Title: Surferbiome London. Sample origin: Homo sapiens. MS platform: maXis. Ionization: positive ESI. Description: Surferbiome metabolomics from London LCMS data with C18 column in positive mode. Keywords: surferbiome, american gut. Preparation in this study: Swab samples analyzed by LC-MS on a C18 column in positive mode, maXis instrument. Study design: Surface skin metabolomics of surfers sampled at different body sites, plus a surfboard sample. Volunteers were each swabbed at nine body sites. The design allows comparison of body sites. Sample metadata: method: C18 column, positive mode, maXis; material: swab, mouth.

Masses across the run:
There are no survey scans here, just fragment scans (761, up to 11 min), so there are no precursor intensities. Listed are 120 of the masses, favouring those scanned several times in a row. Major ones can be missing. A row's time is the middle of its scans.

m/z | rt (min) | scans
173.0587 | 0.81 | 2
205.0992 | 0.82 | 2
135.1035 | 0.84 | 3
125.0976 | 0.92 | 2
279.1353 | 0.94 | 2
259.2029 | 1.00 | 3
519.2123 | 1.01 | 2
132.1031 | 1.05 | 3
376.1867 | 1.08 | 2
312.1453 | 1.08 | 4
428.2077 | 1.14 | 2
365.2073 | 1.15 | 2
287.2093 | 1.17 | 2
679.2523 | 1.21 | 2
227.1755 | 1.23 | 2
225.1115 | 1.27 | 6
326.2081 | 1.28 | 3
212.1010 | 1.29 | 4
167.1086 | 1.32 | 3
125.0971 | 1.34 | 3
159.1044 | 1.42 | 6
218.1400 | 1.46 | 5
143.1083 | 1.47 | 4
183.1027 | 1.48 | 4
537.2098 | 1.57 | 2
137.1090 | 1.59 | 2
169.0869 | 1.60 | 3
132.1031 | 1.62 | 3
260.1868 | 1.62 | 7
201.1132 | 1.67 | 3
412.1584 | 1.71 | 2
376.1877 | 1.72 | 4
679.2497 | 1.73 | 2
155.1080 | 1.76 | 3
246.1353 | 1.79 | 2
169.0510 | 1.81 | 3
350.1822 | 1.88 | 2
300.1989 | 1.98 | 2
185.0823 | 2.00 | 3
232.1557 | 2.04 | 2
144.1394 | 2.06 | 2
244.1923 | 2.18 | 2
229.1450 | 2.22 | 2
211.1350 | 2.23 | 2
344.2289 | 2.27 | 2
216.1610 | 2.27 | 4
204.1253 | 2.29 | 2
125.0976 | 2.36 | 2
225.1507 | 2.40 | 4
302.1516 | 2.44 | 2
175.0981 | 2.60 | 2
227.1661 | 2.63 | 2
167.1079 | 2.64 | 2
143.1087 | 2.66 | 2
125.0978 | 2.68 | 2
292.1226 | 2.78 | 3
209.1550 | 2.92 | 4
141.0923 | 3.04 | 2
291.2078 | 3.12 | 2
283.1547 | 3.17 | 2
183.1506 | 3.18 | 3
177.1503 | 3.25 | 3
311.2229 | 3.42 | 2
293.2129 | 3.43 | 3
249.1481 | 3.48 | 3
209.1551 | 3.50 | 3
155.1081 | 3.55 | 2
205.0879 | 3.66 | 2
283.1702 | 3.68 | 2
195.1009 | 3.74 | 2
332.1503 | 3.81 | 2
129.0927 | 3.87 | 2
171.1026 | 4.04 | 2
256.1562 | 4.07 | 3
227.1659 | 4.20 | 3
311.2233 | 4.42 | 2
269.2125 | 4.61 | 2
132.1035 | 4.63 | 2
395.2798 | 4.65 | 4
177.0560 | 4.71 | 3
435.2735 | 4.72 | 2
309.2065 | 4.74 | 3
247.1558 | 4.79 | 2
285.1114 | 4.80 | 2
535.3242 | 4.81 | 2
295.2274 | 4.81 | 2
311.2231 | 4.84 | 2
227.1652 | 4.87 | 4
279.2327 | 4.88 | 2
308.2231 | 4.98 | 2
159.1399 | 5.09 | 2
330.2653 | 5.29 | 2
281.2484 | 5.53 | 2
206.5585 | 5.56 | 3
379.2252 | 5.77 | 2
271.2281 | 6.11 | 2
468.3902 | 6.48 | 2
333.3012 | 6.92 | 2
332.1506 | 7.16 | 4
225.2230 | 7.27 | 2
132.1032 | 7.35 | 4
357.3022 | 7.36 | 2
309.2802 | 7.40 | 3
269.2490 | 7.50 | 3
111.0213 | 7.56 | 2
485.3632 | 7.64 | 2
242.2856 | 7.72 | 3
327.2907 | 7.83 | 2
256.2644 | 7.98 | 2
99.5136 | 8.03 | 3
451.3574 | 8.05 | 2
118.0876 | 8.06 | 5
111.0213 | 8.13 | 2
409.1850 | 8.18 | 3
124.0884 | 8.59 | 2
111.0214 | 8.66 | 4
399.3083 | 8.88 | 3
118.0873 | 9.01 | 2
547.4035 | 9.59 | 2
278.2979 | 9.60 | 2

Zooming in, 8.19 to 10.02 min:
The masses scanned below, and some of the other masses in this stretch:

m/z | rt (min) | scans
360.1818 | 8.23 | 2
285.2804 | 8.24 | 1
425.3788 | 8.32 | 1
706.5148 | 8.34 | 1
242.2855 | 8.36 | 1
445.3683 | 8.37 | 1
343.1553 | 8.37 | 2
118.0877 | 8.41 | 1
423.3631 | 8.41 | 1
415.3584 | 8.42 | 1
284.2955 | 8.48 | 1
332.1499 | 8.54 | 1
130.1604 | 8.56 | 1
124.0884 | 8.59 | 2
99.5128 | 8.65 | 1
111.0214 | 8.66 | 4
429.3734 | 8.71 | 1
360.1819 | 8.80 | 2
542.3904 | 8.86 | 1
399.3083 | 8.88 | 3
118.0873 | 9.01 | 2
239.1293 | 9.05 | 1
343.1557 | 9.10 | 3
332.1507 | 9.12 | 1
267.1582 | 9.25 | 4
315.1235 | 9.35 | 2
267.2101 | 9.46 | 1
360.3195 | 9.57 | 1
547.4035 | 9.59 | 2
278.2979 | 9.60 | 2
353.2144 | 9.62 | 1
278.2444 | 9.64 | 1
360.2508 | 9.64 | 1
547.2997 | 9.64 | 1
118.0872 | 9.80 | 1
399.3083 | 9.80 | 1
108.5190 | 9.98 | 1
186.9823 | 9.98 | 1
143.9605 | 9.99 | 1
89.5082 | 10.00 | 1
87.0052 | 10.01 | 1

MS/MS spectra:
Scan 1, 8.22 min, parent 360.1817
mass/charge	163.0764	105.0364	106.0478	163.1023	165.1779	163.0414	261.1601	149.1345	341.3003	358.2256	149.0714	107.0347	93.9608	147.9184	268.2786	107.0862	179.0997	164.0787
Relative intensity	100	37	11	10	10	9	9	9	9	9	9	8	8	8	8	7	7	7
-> Best ion formula, uncertain: C20H26NO5+.

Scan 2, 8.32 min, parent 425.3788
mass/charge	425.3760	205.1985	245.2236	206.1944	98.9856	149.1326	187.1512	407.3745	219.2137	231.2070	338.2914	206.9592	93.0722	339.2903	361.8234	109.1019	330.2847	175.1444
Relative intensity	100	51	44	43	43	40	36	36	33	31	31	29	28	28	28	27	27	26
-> Best ion formula, uncertain: C30H49O+. Much of the strong signal is not assigned to this ion.

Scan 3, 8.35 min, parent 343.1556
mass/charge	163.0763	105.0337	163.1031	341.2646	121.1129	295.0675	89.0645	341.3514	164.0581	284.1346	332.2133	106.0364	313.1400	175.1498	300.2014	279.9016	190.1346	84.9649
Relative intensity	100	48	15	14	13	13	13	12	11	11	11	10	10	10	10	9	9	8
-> Best ion formula, uncertain: C20H23O5+.

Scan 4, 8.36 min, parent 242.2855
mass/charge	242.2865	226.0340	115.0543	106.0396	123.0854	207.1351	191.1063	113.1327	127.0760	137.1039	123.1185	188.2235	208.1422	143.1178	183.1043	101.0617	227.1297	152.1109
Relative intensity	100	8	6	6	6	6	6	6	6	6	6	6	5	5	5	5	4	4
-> Low-mass fragments fit 113.1327 C8H17+.

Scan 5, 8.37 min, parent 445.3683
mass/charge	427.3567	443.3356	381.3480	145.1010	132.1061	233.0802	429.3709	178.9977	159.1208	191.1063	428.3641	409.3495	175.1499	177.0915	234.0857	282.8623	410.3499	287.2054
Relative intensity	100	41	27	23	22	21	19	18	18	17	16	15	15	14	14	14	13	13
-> Composition C29H49O3+; not identified further. Much of the strong signal is not assigned to this ion.

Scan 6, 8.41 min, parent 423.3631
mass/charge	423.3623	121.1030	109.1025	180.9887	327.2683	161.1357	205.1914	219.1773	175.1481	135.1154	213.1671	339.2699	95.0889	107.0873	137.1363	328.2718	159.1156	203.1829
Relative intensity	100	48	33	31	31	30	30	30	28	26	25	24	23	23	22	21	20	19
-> Best ion formula, uncertain: C30H47O+. Much of the strong signal is not assigned to this ion.

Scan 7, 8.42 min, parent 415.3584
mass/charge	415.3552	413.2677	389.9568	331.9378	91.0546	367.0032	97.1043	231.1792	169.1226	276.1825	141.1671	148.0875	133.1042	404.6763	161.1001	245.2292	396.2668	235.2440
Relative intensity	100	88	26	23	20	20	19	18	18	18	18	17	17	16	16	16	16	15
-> Best ion formula, uncertain: C28H47O2+. A better scan would help confirm this. Much of the strong signal is not assigned to this ion.

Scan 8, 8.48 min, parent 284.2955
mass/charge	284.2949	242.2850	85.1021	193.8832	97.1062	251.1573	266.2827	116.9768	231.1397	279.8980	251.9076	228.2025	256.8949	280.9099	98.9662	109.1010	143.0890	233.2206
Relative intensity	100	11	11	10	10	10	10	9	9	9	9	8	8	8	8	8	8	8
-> Best ion formula, uncertain: C18H38NO+.

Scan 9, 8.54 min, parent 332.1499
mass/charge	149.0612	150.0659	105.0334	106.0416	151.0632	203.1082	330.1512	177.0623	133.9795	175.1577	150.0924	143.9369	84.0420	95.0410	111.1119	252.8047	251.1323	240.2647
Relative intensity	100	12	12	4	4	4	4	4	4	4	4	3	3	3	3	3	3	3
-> Best ion formula, uncertain: C18H22NO5+. Another ion of the same compound would help confirm this. Much of the strong signal is not assigned to this ion.

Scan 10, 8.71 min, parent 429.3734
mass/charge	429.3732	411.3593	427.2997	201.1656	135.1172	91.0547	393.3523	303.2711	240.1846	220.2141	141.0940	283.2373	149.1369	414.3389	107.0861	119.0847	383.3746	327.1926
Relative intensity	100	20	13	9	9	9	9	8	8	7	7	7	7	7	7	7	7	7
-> Composition C29H49O2+; not identified further.

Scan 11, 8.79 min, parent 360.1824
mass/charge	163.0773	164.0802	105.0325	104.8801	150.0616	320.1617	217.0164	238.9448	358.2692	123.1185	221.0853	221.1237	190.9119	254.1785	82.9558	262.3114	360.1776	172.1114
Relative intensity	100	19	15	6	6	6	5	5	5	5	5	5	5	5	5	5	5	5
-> Composition C20H26NO5+; not identified further. A better scan would help confirm this. Much of the strong signal is not assigned to this ion.

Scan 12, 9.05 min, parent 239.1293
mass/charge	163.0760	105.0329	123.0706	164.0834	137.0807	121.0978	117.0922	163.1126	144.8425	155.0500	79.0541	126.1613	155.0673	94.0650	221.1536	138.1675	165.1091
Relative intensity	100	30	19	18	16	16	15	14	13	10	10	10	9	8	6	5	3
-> Best ion formula, uncertain: C13H19O4+. A better scan would help confirm this.

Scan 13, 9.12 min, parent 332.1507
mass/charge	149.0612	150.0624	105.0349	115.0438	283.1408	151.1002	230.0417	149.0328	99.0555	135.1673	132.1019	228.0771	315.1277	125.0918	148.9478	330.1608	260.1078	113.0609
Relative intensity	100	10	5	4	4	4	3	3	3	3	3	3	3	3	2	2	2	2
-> Best ion formula, uncertain: C18H22NO5+. A better scan would help confirm this.

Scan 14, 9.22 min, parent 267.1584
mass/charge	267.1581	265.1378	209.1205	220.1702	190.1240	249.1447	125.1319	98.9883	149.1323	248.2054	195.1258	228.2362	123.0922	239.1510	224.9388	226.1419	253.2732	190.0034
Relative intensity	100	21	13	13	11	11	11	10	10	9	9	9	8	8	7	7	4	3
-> Low-mass fragments fit 149.1323 C11H17+, 125.1319 C9H17+.

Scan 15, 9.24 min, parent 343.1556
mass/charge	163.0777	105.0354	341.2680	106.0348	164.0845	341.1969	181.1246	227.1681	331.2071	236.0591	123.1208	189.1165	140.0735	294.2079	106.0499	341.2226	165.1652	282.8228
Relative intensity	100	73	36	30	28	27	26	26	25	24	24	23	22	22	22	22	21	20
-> Composition C20H23O5+; not identified further. A better scan would help confirm this. Much of the strong signal is not assigned to this ion.

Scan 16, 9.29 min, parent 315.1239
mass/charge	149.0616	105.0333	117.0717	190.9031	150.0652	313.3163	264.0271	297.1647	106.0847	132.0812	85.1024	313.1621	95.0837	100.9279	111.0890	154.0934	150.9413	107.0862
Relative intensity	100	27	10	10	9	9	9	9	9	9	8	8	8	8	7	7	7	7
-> Best ion formula, uncertain: C18H19O5+. Much of the strong signal is not assigned to this ion.

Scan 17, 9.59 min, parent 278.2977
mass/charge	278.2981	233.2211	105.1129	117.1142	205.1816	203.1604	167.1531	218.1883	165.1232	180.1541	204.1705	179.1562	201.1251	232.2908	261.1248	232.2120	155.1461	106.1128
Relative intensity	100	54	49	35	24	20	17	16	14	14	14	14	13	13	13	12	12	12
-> Precursor loses CH2O2 to 232.2908.

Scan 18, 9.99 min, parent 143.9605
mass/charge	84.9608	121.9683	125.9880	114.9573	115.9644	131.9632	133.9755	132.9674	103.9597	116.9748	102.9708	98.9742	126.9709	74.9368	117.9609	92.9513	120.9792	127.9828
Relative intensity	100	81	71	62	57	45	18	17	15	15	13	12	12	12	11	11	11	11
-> Likely inorganic or metal-containing ion.

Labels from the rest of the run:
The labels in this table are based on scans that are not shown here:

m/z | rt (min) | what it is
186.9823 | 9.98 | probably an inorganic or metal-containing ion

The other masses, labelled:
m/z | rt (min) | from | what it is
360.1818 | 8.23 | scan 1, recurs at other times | tentatively C20H26NO5+ (perhaps background, or a peak's tail)
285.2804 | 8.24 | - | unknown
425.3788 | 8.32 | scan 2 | tentatively C30H49O+ (the spectrum may be mixed)
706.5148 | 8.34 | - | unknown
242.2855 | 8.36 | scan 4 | unknown
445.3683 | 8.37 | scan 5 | probably C29H49O3+ (the spectrum may be mixed)
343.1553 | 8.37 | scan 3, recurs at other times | tentatively C20H23O5+ (perhaps background, or a peak's tail)
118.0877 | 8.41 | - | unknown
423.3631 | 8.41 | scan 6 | tentatively C30H47O+ (the spectrum may be mixed)
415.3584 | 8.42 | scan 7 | tentatively C28H47O2+ (the spectrum may be mixed)
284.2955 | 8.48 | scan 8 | tentatively C18H38NO+
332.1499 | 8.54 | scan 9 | tentatively C18H22NO5+ (the spectrum may be mixed)
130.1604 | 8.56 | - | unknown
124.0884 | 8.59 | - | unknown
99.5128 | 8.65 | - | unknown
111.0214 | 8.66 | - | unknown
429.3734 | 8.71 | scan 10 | probably C29H49O2+
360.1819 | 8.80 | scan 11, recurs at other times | probably C20H26NO5+ (the spectrum may be mixed) (perhaps background, or a peak's tail)
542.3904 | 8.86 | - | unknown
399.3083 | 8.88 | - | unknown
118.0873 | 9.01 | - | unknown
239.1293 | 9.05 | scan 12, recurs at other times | tentatively C13H19O4+ (perhaps background, or a peak's tail)
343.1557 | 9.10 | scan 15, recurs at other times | probably C20H23O5+ (the spectrum may be mixed) (perhaps background, or a peak's tail)
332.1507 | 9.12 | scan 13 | tentatively C18H22NO5+
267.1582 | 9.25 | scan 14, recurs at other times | unknown (perhaps background, or a peak's tail)
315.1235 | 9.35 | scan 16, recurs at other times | tentatively C18H19O5+ (the spectrum may be mixed) (perhaps background, or a peak's tail)
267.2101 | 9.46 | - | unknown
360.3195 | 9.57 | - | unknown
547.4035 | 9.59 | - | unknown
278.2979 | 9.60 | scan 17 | unknown
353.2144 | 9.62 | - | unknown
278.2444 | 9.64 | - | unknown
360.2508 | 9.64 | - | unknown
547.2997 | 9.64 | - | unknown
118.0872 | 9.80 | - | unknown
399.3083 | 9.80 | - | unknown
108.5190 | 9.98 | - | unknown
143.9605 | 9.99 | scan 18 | probably an inorganic or metal-containing ion
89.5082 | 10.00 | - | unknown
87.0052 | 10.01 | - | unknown